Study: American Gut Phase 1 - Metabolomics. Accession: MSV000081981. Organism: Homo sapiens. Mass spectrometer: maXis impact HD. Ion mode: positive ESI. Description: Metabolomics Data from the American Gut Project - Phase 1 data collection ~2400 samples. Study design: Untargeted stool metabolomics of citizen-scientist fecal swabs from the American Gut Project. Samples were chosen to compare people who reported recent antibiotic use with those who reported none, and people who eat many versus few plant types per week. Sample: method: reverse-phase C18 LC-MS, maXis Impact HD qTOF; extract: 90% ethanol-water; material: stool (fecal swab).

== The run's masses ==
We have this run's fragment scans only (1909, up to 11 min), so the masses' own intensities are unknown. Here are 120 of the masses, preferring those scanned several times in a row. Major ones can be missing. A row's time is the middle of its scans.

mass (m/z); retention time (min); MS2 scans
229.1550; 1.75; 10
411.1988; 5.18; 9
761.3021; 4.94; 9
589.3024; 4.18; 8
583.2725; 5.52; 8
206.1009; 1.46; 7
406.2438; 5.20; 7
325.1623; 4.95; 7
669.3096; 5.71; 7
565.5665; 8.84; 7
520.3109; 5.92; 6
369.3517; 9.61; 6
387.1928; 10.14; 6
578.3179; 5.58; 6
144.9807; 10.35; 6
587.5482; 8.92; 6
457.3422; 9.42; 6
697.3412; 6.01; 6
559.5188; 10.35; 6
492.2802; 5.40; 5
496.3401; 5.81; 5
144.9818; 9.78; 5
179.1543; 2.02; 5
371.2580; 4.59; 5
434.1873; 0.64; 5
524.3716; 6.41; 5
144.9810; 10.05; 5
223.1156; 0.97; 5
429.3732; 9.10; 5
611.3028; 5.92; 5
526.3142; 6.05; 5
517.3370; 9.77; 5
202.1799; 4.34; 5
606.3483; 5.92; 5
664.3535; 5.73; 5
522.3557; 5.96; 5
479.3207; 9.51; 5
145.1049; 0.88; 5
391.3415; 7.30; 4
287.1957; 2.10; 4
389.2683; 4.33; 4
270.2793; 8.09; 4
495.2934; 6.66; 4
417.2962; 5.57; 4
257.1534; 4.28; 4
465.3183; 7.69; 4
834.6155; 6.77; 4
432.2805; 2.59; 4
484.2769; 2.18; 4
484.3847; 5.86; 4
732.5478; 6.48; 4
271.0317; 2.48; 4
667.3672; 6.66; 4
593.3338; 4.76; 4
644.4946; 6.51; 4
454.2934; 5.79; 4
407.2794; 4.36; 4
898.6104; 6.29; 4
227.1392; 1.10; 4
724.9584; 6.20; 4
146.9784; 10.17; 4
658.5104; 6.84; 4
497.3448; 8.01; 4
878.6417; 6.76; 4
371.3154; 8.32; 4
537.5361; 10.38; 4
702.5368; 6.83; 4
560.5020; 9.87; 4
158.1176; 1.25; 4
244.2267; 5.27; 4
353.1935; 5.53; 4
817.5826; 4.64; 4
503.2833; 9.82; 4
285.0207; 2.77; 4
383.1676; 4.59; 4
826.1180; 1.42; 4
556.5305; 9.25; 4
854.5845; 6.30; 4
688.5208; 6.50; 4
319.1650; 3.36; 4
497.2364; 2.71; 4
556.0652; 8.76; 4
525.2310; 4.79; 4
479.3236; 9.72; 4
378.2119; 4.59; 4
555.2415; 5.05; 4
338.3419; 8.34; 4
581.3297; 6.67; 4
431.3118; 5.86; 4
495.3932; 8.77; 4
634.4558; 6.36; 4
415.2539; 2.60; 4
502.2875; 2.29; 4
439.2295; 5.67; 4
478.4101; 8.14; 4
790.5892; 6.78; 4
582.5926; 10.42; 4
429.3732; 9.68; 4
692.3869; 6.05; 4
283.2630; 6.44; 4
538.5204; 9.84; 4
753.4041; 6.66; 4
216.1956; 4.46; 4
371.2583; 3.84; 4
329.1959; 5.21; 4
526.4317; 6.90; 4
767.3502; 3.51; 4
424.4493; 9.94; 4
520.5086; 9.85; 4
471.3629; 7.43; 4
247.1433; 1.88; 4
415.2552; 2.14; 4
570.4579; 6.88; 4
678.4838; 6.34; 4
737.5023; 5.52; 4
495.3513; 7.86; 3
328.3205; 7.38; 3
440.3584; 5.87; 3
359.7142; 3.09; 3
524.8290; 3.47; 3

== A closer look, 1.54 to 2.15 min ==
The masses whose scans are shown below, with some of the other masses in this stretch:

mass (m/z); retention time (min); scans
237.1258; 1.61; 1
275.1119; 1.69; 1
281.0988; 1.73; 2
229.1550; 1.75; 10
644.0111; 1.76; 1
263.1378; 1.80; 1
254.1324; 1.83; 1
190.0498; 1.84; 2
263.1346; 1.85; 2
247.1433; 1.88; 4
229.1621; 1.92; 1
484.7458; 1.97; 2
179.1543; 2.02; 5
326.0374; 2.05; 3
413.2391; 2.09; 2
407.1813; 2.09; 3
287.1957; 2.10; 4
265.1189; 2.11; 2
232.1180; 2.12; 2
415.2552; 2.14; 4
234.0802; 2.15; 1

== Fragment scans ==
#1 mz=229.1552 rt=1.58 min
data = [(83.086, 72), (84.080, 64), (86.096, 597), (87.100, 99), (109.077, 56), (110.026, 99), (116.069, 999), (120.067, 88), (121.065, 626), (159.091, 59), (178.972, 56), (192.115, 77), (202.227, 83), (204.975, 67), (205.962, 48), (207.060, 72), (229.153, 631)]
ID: Small ions: 159.091 C10H11N2+, 121.065 C8H9O+, 86.096 C5H12N+, 83.086 C6H11+. Commonly read as 86.096 (leucine or isoleucine immonium), though other structures fit.

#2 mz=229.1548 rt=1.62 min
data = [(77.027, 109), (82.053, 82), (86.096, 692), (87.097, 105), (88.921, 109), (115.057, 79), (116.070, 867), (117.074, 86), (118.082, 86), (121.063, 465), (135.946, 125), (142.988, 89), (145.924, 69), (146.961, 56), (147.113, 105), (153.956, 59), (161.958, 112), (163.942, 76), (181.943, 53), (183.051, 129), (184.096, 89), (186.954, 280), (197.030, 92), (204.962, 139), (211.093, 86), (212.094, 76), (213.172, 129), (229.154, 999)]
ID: Ion C11H21N2O3+, likely [M+H]+ of C11H20N2O3; structure open.

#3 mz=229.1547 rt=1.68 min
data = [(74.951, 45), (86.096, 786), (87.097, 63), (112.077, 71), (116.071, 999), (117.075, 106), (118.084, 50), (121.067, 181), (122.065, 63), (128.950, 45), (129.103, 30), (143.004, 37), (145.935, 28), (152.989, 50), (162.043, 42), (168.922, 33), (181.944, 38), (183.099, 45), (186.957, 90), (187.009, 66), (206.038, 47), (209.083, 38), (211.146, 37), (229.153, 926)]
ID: Ranked ion formulas (unconfirmed): C11H21N2O3+, score 0.58. If right, neutral C11H20N2O3, [M+H]+. Under C11H21N2O3+: assigned ions: 116.071 C5H10NO2+, 112.077 C6H10NO+, 86.096 C5H12N+. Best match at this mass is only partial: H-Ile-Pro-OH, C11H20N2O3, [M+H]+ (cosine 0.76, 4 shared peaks).

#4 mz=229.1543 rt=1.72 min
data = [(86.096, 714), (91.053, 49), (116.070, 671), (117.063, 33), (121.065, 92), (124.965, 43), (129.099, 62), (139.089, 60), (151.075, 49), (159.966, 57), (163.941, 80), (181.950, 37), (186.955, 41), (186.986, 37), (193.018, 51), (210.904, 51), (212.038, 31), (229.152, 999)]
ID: Small ions: 116.070 C5H10NO2+.

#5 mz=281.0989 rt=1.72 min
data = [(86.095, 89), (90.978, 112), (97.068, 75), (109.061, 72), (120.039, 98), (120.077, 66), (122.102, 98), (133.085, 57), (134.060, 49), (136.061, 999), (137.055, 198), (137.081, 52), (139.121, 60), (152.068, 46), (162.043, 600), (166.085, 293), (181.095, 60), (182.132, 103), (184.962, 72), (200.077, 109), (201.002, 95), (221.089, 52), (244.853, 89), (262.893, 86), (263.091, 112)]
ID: Tentatively 3-hydroxy-2-(7H-purin-6-ylcarbamoylamino)butanoic acid, CC(O)C(NC(=O)Nc1ncnc2nc[nH]c12)C(=O)O (C10H12N6O4, [M+H]+). This scan alone may not settle the call.
Peak formulas, by exact mass:
  109.061 C2H9N2O3+ loss of C8H4N4O
  137.055 C3H9N2O4+ loss of C7H4N4
  166.085 C7H10N4O+•
  200.077 C6H10N5O3+ loss of C4H3NO
Structure candidates for C10H12N6O4 [M+H]+, most likely first:
  3-hydroxy-2-(7H-purin-6-ylcarbamoylamino)butanoic acid, CC(O)C(NC(=O)Nc1ncnc2nc[nH]c12)C(=O)O 0.59
  something else 0.41

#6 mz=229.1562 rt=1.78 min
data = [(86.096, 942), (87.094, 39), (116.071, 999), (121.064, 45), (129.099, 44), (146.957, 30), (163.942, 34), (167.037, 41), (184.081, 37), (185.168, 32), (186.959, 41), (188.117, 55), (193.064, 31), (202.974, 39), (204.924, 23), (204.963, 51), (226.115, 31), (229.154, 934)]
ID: Small ions: 116.071 C5H10NO2+, 86.096 C5H12N+. Commonly read as 86.096 (leucine or isoleucine immonium), though other structures fit.

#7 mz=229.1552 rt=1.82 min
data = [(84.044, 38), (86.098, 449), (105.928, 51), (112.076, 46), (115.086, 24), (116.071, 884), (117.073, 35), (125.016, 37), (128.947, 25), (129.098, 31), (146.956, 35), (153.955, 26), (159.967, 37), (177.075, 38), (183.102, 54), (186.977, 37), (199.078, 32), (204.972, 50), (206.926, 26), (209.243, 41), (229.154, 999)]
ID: Ion C11H21N2O3+, likely [M+H]+ of C11H20N2O3; structure open. Likely class: Carboxylic acids and derivatives. This scan alone may not settle the call.
Peak formulas, by exact mass:
  84.044 C4H6NO+ loss of C7H15NO2
  112.076 C6H10NO+ loss of C5H11NO2
  116.071 C5H10NO2+ loss of C6H11NO
  183.102 C10H15O3+ loss of CH6N2
  229.154 C11H21N2O3+ precursor
Structure candidates for C11H20N2O3 [M+H]+, most likely first:
  H-Ile-Pro-OH, CCC(C)C(N)C(=O)N1CCCC1C(=O)O 0.17
  Leucylproline, CC(C)CC(N)C(=O)N1CCCC1C(=O)O 0.13
  something else 0.70

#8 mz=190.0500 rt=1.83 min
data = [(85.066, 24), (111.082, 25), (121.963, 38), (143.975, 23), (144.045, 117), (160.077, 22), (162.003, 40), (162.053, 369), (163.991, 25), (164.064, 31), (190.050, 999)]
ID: Ion C10H8NO3+, likely [M+H]+ of C10H7NO3; structure open.

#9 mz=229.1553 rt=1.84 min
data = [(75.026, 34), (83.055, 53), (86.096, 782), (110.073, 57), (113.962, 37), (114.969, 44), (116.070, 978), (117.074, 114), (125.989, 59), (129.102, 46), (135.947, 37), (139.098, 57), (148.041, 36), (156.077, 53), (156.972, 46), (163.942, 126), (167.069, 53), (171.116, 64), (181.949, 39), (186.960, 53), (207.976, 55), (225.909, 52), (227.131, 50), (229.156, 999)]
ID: Ion C11H21N2O3+, likely [M+H]+ of C11H20N2O3; structure open. This scan alone may not settle the call.
Peak formulas, by exact mass:
  86.096 C5H12N+ loss of C6H9NO3
  116.070 C5H10NO2+ loss of C6H11NO
  129.102 C6H13N2O+ loss of C5H8O2
  229.156 C11H21N2O3+ precursor
Structure candidates for C11H20N2O3 [M+H]+, most likely first:
  H-Ile-Pro-OH, CCC(C)C(N)C(=O)N1CCCC1C(=O)O 0.09
  Leucylproline, CC(C)CC(N)C(=O)N1CCCC1C(=O)O 0.07
  something else 0.84

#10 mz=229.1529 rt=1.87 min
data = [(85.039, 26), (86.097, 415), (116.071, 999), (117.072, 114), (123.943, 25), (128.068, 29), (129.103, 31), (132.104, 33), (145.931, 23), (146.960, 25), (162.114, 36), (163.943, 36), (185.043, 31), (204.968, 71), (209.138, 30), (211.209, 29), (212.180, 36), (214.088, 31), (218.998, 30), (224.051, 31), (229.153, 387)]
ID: Small ions: 116.071 C5H10NO2+, 86.097 C5H12N+. Commonly read as 86.097 (leucine or isoleucine immonium), though other structures fit.

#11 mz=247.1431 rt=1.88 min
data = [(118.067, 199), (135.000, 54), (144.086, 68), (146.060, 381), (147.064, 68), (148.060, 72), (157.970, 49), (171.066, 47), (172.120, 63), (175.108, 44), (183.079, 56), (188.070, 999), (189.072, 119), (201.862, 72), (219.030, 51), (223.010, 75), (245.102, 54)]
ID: Ion formula probably C14H19N2O2+. This scan alone may not settle the call.
Peak formulas, by exact mass:
  146.060 C9H8NO+ loss of C5H11NO
  188.070 C11H10NO2+ loss of C3H9N

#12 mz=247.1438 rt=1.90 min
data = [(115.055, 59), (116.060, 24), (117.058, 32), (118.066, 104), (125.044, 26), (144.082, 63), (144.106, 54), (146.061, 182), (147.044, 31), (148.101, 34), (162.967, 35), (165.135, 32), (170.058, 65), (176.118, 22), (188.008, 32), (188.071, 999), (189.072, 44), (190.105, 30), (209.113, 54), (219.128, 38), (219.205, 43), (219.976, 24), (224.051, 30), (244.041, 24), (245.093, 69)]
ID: Ion formula C14H19N2O2+; adduct and structure open. This scan alone may not settle the call.
Peak formulas, by exact mass:
  118.066 C8H8N+ loss of C6H11NO2
  144.082 C10H10N+ loss of C4H9NO2
  188.071 C11H10NO2+ loss of C3H9N

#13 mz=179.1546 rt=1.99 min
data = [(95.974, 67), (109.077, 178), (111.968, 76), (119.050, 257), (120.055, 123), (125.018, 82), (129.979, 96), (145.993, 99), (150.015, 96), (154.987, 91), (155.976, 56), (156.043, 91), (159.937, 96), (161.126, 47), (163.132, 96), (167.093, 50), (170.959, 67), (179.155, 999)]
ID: Small ions: 109.077 C6H9N2+.

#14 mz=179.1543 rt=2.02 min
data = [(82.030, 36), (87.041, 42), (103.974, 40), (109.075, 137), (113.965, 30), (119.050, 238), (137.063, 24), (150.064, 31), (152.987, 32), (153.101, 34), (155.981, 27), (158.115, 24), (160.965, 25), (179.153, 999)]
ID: Ion formula probably C11H19N2+. This spectrum alone may not be enough to confirm it.

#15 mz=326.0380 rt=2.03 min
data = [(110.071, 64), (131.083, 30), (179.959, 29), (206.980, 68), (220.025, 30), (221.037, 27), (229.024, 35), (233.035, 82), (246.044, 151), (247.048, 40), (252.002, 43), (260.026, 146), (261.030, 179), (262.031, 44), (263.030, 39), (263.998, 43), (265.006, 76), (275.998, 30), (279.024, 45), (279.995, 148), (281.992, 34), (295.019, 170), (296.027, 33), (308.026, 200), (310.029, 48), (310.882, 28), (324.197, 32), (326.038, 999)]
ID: [M+H]+ of C11H11N5O3S2, probably Urothion, CSc1c(C(O)CO)sc2nc3nc(N)[nH]c(=O)c3nc12. Likely class: Pteridines and derivatives.
Peak formulas, by exact mass:
  110.071 C5H8N3+
  246.044 C10H8N5OS+ loss of CH4O2S
  252.002 C8H6N5OS2+ loss of C3H6O2
  260.026 C7H10N5O2S2+ loss of C4H2O
  261.030 C10H7N5O2S+•
  263.030 C10H9N5S2+•
  279.024 C10H9N5OS2+•
  279.995 C9H6N5O2S2+ loss of C2H6O
  295.019 C10H9N5O2S2+•
  296.027 C10H10N5O2S2+ loss of CH2O
  308.026 C11H10N5O2S2+ loss of H2O
  326.038 C11H12N5O3S2+ precursor
Structure candidates for C11H11N5O3S2 [M+H]+, most likely first:
  Urothion, CSc1c(C(O)CO)sc2nc3nc(N)[nH]c(=O)c3nc12 0.83
  something else 0.17

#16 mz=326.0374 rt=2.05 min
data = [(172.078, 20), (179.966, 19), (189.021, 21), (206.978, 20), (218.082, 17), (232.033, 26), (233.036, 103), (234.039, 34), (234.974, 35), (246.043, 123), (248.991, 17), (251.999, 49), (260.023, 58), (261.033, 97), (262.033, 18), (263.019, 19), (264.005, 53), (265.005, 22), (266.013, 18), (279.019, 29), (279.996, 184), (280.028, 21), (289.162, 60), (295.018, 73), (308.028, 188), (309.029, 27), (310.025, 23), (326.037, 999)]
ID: Ion formula probably C11H12N5O3S2+. This scan alone may not settle the call.

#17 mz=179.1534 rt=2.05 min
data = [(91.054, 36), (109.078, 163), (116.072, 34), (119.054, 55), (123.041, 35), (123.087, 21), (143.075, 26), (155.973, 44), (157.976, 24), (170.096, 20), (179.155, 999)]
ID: Small ions: 91.054 C7H7+. Commonly read as 91.054 (benzyl or tropylium), though other structures fit.

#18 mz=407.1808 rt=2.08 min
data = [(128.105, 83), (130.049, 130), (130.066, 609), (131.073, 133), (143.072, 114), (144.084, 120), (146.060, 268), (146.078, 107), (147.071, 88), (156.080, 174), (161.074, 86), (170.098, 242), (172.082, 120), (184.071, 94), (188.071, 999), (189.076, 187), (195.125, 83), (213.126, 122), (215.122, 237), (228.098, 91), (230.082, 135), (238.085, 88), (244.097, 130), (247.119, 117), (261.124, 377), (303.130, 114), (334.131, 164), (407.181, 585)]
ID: Neutral losses: C6H10O4 to 261.124. Small ions: 156.080 C11H10N+, 130.049 C5H8NO3+.

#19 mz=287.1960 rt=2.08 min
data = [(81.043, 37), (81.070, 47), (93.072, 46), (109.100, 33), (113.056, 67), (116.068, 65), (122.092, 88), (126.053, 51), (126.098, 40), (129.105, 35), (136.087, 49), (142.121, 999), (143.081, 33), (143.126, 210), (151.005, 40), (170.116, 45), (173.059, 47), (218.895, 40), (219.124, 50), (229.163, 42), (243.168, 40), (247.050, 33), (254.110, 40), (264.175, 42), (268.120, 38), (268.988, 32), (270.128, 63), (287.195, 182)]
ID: Ion formula probably C14H27N2O4+. This scan alone may not settle the call. Much of the strong signal is not assigned to this ion.

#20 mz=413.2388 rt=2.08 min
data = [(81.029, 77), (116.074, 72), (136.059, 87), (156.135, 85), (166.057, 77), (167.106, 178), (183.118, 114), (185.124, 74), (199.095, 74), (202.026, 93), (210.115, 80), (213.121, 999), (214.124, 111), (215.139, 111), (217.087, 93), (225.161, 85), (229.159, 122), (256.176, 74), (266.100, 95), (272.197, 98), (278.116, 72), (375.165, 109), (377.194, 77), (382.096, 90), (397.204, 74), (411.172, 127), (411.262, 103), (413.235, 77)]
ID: Not annotated.

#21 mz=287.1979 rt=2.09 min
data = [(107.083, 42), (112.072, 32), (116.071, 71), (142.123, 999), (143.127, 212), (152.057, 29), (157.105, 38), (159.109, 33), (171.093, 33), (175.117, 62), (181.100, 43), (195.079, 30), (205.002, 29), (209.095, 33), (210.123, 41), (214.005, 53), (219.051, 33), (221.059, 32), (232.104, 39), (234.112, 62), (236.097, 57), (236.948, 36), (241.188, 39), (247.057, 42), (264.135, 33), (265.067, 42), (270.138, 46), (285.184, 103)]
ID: Small ions: 142.123 C8H16NO+, 116.071 C5H10NO2+.

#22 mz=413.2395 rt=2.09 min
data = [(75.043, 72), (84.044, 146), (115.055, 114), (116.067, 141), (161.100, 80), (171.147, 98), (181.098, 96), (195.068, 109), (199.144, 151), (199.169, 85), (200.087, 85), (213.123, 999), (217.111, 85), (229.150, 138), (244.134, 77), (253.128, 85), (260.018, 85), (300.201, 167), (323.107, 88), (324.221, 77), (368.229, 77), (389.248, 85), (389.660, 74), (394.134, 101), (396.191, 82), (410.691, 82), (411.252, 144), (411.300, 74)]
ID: Ion formula probably C19H33N4O6+.
Peak formulas, by exact mass:
  84.044 C4H6NO+
  115.055 C9H7+
  195.068 C13H9NO+•
  199.144 C10H19N2O2+
  199.169 C12H23O2+
  200.087 C4H14N3O6+
  213.123 C10H17N2O3+

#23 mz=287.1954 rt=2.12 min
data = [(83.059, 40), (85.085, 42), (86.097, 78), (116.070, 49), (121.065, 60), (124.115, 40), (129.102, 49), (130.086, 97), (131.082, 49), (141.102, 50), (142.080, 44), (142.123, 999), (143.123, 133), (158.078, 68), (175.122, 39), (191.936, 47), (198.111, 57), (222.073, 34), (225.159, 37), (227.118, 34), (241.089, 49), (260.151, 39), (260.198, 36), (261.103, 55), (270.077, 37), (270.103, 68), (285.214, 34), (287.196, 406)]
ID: Ion formula probably C14H27N2O4+. This scan alone may not settle the call.
Peak formulas, by exact mass:
  83.059 C4H7N2+
  86.097 C5H12N+
  116.070 C5H10NO2+ loss of C9H17NO2
  121.065 C8H9O+
  129.102 C6H13N2O+ loss of C8H14O3
  130.086 C6H12NO2+ loss of C8H15NO2
  131.082 C5H11N2O2+ loss of C9H16O2
  141.102 C7H13N2O+ loss of C7H14O3
  142.123 C8H16NO+ loss of C6H11NO3
  198.111 C10H16NO3+ loss of C4H11NO
  287.196 C14H27N2O4+ precursor

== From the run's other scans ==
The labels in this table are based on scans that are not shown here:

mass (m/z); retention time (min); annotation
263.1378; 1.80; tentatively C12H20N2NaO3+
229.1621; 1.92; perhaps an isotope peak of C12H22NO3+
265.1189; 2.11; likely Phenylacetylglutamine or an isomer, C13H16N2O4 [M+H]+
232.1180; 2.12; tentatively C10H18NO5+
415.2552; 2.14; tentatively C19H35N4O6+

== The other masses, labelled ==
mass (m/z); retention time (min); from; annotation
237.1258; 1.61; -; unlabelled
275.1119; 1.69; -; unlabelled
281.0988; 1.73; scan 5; tentatively 3-hydroxy-2-(7H-purin-6-ylcarbamoylamino)butanoic acid, C10H12N6O4 [M+H]+
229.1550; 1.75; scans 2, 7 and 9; probably C11H20N2O3 [M+H]+
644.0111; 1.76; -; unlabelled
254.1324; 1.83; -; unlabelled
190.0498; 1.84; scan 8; probably C10H7NO3 [M+H]+
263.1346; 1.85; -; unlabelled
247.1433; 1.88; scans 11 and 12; tentatively C14H19N2O2+
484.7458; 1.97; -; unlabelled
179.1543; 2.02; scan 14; tentatively C11H19N2+
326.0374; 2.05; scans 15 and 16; likely Urothion, C11H11N5O3S2 [M+H]+
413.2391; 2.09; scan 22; tentatively C19H33N4O6+
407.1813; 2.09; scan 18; unlabelled
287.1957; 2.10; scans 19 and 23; tentatively C14H27N2O4+ (the spectrum may be mixed)
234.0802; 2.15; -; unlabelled